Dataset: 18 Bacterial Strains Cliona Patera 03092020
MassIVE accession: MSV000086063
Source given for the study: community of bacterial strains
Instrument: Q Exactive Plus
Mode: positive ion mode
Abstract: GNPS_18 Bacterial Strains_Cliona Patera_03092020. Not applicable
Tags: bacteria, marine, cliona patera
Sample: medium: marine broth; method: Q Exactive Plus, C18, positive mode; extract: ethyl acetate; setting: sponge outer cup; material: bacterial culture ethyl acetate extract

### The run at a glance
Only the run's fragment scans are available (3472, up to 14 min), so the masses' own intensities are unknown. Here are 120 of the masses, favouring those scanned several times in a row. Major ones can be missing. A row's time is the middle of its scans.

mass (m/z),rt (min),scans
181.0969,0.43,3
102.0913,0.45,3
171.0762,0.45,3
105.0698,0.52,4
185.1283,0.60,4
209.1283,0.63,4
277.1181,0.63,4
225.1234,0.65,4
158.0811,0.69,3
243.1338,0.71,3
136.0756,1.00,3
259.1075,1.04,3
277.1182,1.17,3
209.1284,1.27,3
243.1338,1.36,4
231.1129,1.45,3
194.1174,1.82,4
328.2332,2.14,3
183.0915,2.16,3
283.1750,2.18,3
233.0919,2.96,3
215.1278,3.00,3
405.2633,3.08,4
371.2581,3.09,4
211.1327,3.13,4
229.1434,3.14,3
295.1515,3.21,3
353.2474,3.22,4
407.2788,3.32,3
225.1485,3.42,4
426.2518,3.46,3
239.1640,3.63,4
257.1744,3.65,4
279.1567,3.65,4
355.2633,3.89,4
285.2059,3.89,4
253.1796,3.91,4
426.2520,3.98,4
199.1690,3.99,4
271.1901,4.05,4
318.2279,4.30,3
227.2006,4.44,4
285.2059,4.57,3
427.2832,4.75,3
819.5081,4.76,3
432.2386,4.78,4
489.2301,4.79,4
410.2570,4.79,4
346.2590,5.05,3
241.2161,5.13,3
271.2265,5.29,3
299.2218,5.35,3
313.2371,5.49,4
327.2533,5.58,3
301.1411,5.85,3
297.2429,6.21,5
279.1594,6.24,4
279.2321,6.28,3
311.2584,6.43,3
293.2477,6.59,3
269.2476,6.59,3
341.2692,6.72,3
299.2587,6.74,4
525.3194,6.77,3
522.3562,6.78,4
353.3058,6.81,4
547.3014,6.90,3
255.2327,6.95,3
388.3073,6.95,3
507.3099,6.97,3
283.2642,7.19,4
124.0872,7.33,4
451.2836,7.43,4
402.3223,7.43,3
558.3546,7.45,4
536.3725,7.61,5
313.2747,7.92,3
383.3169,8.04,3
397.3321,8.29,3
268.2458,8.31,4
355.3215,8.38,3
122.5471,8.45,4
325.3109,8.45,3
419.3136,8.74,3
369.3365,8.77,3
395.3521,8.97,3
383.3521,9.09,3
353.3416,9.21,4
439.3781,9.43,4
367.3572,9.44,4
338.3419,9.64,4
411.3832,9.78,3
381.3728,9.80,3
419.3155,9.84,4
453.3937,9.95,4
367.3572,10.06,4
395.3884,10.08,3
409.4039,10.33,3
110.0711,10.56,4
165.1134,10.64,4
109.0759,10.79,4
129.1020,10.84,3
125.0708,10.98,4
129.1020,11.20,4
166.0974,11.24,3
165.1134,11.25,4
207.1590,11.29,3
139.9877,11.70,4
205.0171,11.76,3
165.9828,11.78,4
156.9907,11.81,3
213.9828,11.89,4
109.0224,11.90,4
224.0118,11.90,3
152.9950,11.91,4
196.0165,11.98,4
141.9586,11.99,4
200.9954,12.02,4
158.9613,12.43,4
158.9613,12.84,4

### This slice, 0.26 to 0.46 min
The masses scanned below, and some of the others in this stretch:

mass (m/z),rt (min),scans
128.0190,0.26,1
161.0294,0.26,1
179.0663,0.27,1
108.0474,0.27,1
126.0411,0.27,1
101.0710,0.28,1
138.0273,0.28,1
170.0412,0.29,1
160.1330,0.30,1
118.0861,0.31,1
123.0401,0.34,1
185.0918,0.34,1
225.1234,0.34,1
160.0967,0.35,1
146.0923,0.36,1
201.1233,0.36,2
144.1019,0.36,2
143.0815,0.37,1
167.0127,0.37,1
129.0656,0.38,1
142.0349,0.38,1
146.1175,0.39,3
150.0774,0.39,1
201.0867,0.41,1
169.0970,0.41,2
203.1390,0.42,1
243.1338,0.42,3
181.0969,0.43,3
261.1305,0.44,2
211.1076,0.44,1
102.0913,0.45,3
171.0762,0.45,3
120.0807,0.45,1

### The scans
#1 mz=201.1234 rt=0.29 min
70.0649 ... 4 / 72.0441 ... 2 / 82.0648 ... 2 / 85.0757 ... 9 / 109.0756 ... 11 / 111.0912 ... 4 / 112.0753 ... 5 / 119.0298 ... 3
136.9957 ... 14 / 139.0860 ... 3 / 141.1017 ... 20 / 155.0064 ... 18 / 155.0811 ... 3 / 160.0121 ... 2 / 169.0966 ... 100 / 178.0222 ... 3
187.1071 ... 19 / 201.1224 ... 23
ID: Best ion formula, uncertain: C9H17N2O3+.
Peak assignments: m/z 70.0649 C4H8N+ | m/z 85.0757 C4H9N2+ | m/z 109.0756 C6H9N2+ (C3H8O3 lost) | m/z 112.0753 C6H10NO+ (C3H7NO2 lost) | m/z 141.1017 C7H13N2O+ (C2H4O2 lost) | m/z 169.0966 C8H13N2O2+ (CH4O lost) | m/z 187.1071 C8H15N2O3+ (CH2 lost) | m/z 201.1224 precursor

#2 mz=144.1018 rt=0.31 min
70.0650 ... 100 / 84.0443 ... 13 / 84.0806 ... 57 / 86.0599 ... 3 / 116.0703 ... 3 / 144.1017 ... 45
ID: Ion formula C7H14NO2+; adduct and structure open. This scan alone may not settle the call.
Peak assignments: m/z 70.0650 C4H8N+ (C3H6O2 lost) | m/z 84.0443 C4H6NO+ (C3H8O lost) | m/z 84.0806 C5H10N+ (C2H4O2 lost) | m/z 144.1017 precursor

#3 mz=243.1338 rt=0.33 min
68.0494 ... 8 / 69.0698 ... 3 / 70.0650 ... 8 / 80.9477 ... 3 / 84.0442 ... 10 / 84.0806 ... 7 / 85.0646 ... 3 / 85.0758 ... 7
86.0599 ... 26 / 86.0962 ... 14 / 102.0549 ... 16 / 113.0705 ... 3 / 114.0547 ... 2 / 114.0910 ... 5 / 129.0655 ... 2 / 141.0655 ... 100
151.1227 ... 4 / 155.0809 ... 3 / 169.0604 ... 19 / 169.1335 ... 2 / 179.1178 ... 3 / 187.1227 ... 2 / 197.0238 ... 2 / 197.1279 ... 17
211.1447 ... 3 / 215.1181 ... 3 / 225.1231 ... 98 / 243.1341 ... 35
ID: Likely formula C11H18N2O4 ([M+H]+, ion C11H19N2O4+). Likely class: Carboxylic acids and derivatives.
Peak assignments: m/z 68.0494 C4H6N+ | m/z 70.0650 C4H8N+ | m/z 84.0442 C4H6NO+ | m/z 84.0806 C5H10N+ | m/z 85.0758 C4H9N2+ | m/z 86.0599 C4H8NO+ | m/z 86.0962 C5H12N+ | m/z 102.0549 C4H8NO2+ | m/z 114.0910 C6H12NO+ | m/z 141.0655 C6H9N2O2+ | m/z 151.1227 C9H15N2+ (C2H4O4 lost) | m/z 169.0604 C7H9N2O3+ (C4H10O lost) | m/z 197.1279 C10H17N2O2+ (CH2O2 lost) | m/z 225.1231 C11H17N2O3+ (H2O lost) | m/z 243.1341 precursor
Ranked candidates for C11H18N2O4 [M+H]+: 9% CC(C)CC1NC(=O)C2(O)CC(O)CN2C1=O | 6% CC(C)CC1NC(=O)C2(O)C(O)CCN2C1=O (in silico) | 5% Matsudipeptide B, CCC(C)C1NC(=O)C2(OO)CCCN2C1=O | 3% Actinozine A, CC(C)CC1NC(=O)C2(OO)CCCN2C1=O | 77% other

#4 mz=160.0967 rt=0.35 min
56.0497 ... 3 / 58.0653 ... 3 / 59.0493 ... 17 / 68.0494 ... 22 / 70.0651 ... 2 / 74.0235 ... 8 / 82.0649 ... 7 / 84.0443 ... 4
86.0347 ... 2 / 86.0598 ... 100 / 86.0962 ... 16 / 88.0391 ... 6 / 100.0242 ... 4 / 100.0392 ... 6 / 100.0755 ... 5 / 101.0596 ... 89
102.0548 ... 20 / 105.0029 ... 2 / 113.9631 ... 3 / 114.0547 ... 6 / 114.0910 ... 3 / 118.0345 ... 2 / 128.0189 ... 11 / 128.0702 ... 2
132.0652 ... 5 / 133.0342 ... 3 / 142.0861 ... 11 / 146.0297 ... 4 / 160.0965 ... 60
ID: Likely formula C7H13NO3 ([M+H]+, ion C7H14NO3+).
Peak assignments: m/z 59.0493 C3H7O+ | m/z 68.0494 C4H6N+ (C3H8O3 lost) | m/z 74.0235 C2H4NO2+ (C5H10O lost) | m/z 82.0649 C5H8N+ (C2H6O3 lost) | m/z 86.0598 C4H8NO+ (C3H6O2 lost) | m/z 86.0962 C5H12N+ (C2H2O3 lost) | m/z 88.0391 C3H6NO2+ (C4H8O lost) | m/z 100.0392 C4H6NO2+ (C3H8O lost) | m/z 100.0755 C5H10NO+ (C2H4O2 lost) | m/z 101.0596 C5H9O2+ (C2H5NO lost) | m/z 102.0548 C4H8NO2+ (C3H6O lost) | m/z 114.0547 C5H8NO2+ (C2H6O lost) | m/z 132.0652 C5H10NO3+ (C2H4 lost) | m/z 142.0861 C7H12NO2+ (H2O lost) | m/z 160.0965 precursor
Ranked candidates for C7H13NO3 [M+H]+: 20% C2:0 N-Acyl 5-aminovaleric acid, CC(=O)NCCCCC(=O)O | 80% other

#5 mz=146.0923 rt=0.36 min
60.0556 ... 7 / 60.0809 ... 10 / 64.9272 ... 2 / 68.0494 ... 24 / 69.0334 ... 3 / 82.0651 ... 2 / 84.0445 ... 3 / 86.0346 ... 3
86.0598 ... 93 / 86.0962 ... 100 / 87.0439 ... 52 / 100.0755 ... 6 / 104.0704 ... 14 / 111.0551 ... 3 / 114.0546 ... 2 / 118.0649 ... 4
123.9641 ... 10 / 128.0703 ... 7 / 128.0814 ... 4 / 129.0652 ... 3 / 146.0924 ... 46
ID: Ion formula C5H12N3O2+; adduct and structure open.
Peak assignments: m/z 60.0809 C3H10N+ (C2H2N2O2 lost) | m/z 68.0494 C4H6N+ (CH6N2O2 lost) | m/z 86.0598 C4H8NO+ (CH4N2O lost) | m/z 87.0439 C4H7O2+ (CH5N3 lost) | m/z 104.0704 C4H10NO2+ (CH2N2 lost) | m/z 128.0814 C5H10N3O+ (H2O lost) | m/z 146.0924 precursor

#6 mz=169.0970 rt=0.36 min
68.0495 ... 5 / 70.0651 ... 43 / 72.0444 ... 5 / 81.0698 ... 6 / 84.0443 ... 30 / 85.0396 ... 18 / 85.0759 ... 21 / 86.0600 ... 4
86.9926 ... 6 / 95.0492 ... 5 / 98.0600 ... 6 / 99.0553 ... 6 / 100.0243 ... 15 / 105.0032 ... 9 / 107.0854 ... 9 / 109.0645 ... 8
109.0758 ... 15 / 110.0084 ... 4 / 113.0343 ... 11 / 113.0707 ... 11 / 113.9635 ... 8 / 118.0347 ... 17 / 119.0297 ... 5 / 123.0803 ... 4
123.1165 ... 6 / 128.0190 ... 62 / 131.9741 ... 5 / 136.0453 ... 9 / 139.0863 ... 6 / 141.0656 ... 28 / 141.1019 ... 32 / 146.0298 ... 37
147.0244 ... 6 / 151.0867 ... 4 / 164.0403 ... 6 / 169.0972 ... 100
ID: Best ion formula, uncertain: C8H13N2O2+. Possibly formed in the source.
Peak assignments: m/z 68.0495 C4H6N+ | m/z 70.0651 C4H8N+ (C4H5NO2 lost) | m/z 72.0444 C3H6NO+ (C5H7NO lost) | m/z 81.0698 C6H9+ (C2H4N2O2 lost) | m/z 84.0443 C4H6NO+ (C4H7NO lost) | m/z 85.0396 C3H5N2O+ (C5H8O lost) | m/z 85.0759 C4H9N2+ (C4H4O2 lost) | m/z 86.0600 C4H8NO+ (C4H5NO lost) | m/z 95.0492 C6H7O+ (C2H6N2O lost) | m/z 98.0600 C5H8NO+ (C3H5NO lost) | m/z 99.0553 C4H7N2O+ (C4H6O lost) | m/z 109.0645 C7H9O+ (CH4N2O lost) | m/z 109.0758 C6H9N2+ (C2H4O2 lost) | m/z 113.0343 C4H5N2O2+ (C4H8 lost) | m/z 113.0707 C5H9N2O+ (C3H4O lost) | m/z 139.0863 C7H11N2O+ (CH2O lost) | m/z 141.0656 C6H9N2O2+ (C2H4 lost) | m/z 141.1019 C7H13N2O+ (CO lost) | m/z 151.0867 C8H11N2O+ (H2O lost) | m/z 169.0972 precursor

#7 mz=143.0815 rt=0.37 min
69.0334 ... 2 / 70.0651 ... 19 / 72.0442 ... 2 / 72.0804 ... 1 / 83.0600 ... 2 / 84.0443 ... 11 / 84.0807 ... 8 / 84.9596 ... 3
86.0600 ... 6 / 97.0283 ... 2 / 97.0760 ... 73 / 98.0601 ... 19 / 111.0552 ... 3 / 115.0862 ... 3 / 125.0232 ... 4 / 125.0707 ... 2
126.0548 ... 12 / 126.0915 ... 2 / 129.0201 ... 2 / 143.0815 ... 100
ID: Ion formula C6H11N2O2+; adduct and structure open.
Peak assignments: m/z 70.0651 C4H8N+ (C2H3NO2 lost) | m/z 84.0443 C4H6NO+ (C2H5NO lost) | m/z 84.0807 C5H10N+ (CHNO2 lost) | m/z 86.0600 C4H8NO+ (C2H3NO lost) | m/z 97.0760 C5H9N2+ (CH2O2 lost) | m/z 98.0601 C5H8NO+ (CH3NO lost) | m/z 111.0552 C5H7N2O+ (CH4O lost) | m/z 115.0862 C5H11N2O+ (CO lost) | m/z 126.0548 C6H8NO2+ (NH3 lost) | m/z 143.0815 precursor

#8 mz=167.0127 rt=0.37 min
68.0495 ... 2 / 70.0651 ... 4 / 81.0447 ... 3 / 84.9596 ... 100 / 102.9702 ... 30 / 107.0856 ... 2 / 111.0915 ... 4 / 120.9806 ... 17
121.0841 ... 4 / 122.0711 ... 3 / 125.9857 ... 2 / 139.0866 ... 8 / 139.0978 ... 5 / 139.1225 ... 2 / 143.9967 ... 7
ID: Likely inorganic or metal-containing ion.

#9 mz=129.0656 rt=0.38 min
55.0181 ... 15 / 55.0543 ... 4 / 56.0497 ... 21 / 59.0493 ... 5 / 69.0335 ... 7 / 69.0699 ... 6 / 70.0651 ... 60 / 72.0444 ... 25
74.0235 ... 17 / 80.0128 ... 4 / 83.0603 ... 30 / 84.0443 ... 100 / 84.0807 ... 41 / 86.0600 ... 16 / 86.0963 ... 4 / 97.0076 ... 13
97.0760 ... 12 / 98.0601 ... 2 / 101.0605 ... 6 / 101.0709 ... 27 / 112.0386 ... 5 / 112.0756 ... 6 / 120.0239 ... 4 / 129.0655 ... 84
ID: Likely Glutamine, NC(=O)CCC(N)C(=O)O or a close isomer (C5H10N2O3, [M+H-H2O]+).
Peak assignments: m/z 55.0181 C3H3O+ (C2H6N2O lost) | m/z 56.0497 C3H6N+ (C2H3NO2 lost) | m/z 59.0493 C3H7O+ (C2H2N2O lost) | m/z 69.0335 C4H5O+ (CH4N2O lost) | m/z 70.0651 C4H8N+ (CHNO2 lost) | m/z 72.0444 C3H6NO+ (C2H3NO lost) | m/z 74.0235 C2H4NO2+ (C3H5N lost) | m/z 83.0603 C4H7N2+ (CH2O2 lost) | m/z 84.0443 C4H6NO+ (CH3NO lost) | m/z 86.0600 C4H8NO+ (HNCO lost) | m/z 101.0709 C4H9N2O+ (CO lost) | m/z 112.0386 C5H6NO2+ (NH3 lost) | m/z 129.0655 precursor
Ranked candidates for C5H10N2O3 [M+H-H2O]+: 41% Glutamine, NC(=O)CCC(N)C(=O)O | 59% other

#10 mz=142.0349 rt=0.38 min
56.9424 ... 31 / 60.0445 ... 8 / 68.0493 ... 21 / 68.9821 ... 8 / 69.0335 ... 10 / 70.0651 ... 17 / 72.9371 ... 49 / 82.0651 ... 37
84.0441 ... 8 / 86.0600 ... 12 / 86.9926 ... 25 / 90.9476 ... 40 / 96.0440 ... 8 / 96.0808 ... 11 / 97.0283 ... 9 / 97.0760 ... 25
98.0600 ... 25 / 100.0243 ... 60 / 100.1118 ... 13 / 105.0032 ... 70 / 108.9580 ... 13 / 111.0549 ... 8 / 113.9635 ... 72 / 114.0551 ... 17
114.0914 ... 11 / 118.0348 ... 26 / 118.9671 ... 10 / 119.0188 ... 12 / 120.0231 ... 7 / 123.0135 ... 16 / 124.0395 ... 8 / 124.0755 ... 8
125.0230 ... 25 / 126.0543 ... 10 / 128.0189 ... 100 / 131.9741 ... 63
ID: Losses from the precursor: C2H2O to 100.0243. No formula scored well. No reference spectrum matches.

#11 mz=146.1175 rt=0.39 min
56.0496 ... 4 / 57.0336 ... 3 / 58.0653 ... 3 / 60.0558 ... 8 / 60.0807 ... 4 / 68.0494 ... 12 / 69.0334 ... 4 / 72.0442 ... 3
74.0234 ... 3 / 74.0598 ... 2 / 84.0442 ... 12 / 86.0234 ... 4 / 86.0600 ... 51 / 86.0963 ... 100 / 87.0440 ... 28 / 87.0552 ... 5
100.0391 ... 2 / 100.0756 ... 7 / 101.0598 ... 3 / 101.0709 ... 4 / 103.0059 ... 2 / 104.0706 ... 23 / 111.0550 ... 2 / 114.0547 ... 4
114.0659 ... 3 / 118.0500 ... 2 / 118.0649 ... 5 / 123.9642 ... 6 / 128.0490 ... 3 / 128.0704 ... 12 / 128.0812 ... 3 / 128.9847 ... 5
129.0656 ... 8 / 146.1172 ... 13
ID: Ion formula C7H16NO2+; adduct and structure open. Likely class: Carboxylic acids and derivatives.
Peak assignments: m/z 56.0496 C3H6N+ (C4H10O2 lost) | m/z 68.0494 C4H6N+ | m/z 69.0334 C4H5O+ | m/z 84.0442 C4H6NO+ | m/z 86.0600 C4H8NO+ (C3H8O lost) | m/z 86.0963 C5H12N+ (C2H4O2 lost) | m/z 87.0440 C4H7O2+ (C3H9N lost) | m/z 100.0756 C5H10NO+ (C2H6O lost) | m/z 104.0706 C4H10NO2+ (C3H6 lost) | m/z 146.1172 precursor

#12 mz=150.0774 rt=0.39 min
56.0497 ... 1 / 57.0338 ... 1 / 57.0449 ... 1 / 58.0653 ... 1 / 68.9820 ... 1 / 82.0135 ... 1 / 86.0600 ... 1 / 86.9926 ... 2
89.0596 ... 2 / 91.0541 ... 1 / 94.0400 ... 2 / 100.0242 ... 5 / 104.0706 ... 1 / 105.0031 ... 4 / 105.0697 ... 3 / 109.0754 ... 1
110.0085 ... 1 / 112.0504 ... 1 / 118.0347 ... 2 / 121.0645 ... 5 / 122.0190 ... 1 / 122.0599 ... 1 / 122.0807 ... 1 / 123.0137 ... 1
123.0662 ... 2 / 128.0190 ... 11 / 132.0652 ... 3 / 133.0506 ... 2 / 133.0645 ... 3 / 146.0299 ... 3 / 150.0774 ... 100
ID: Likely formula C6H7N5 ([M+H]+, ion C6H8N5+).

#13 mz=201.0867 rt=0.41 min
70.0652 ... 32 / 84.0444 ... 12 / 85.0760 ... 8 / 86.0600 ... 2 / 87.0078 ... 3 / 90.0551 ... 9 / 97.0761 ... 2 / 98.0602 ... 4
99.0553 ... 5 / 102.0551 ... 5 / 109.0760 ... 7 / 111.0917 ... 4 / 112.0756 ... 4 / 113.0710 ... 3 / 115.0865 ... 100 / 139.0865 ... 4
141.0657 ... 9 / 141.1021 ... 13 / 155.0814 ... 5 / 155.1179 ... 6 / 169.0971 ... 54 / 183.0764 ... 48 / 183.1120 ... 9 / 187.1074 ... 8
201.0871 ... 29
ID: Ion formula C8H13N2O4+; adduct and structure open.
Peak assignments: m/z 70.0652 C4H8N+ | m/z 84.0444 C4H6NO+ | m/z 85.0760 C4H9N2+ | m/z 90.0551 C3H8NO2+ | m/z 98.0602 C5H8NO+ | m/z 99.0553 C4H7N2O+ | m/z 102.0551 C4H8NO2+ (C4H5NO2 lost) | m/z 109.0760 C6H9N2+ (C2H4O4 lost) | m/z 115.0865 C5H11N2O+ (C3H2O3 lost) | m/z 141.0657 C6H9N2O2+ (C2H4O2 lost) | m/z 155.0814 C7H11N2O2+ (CH2O2 lost) | m/z 183.0764 C8H11N2O3+ (H2O lost) | m/z 201.0871 precursor
Ranked candidates: 17% 3-oxo-3-[(2-oxopiperidin-3-yl)amino]propanoic acid, O=C(O)CC(=O)NC1CCCNC1=O as [M+H]+ | 5% NCCCC(NC(=O)CC(=O)O)C(=O)O as [M+H-H2O]+ (in silico) | 78% other

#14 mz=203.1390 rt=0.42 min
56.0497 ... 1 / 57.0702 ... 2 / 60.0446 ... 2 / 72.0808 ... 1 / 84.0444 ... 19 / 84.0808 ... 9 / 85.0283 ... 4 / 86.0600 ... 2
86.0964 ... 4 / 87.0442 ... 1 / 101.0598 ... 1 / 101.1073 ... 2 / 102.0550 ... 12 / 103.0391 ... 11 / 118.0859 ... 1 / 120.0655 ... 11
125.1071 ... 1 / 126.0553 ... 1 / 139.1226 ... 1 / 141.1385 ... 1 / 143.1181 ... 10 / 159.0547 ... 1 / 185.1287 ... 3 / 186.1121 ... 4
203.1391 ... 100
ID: Likely formula C9H18N2O3 ([M+H]+, ion C9H19N2O3+).
Peak assignments: m/z 56.0497 C3H6N+ | m/z 57.0702 C4H9+ | m/z 60.0446 C2H6NO+ | m/z 72.0808 C4H10N+ | m/z 84.0444 C4H6NO+ | m/z 84.0808 C5H10N+ | m/z 85.0283 C4H5O2+ | m/z 86.0600 C4H8NO+ | m/z 86.0964 C5H12N+ | m/z 101.1073 C5H13N2+ | m/z 102.0550 C4H8NO2+ | m/z 103.0391 C4H7O3+ | m/z 120.0655 C4H10NO3+ (C5H9N lost) | m/z 126.0553 C6H8NO2+ | m/z 143.1181 C7H15N2O+ (C2H4O2 lost) | m/z 185.1287 C9H17N2O2+ (H2O lost) | m/z 186.1121 C9H16NO3+ (NH3 lost) | m/z 203.1391 precursor

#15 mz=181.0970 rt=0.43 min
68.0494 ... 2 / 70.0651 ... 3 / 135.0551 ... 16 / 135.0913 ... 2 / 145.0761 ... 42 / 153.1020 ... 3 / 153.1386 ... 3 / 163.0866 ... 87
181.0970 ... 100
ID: Ion formula C9H13N2O2+; adduct and structure open.
Peak assignments: m/z 135.0551 C7H7N2O+ (C2H6O lost) | m/z 145.0761 C9H9N2+ (2 H2O lost) | m/z 163.0866 C9H11N2O+ (H2O lost) | m/z 181.0970 precursor

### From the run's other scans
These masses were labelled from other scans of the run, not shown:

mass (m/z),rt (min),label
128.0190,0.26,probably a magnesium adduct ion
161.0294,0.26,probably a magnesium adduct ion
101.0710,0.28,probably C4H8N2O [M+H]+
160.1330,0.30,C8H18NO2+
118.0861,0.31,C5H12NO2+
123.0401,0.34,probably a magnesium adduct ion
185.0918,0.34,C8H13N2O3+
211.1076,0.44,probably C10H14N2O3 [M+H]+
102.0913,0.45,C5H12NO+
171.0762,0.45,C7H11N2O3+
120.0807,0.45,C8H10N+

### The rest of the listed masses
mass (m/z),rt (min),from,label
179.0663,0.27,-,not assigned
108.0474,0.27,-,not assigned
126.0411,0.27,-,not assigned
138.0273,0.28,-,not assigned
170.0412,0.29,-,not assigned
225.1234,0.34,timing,probably [M+H-H2O]+ of the molecule that gives 243.1338 (C11H18N2O4)
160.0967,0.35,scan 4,probably C7H13NO3 [M+H]+
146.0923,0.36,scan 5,C5H12N3O2+
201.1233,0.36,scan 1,tentatively C9H17N2O3+
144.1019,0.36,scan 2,probably C7H14NO2+
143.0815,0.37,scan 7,C6H11N2O2+
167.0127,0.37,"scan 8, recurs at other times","probably an inorganic or metal-containing ion (perhaps background, or a peak's tail)"
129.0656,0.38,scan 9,"likely Glutamine or an isomer, C5H10N2O3 [M+H-H2O]+"
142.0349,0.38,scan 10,not assigned
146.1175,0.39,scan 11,C7H16NO2+
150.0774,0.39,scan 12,probably C6H7N5 [M+H]+
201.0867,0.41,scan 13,C8H13N2O4+
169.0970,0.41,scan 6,tentatively C8H13N2O2+
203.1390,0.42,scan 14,probably C9H18N2O3 [M+H]+
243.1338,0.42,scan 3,probably C11H18N2O4 [M+H]+
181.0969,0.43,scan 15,C9H13N2O2+
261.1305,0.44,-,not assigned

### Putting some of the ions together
- At 0.42 min, 2 masses probably come from one molecule, C11H18N2O4: 243.1338 [M+H]+ and 225.1234 [M+H-H2O]+.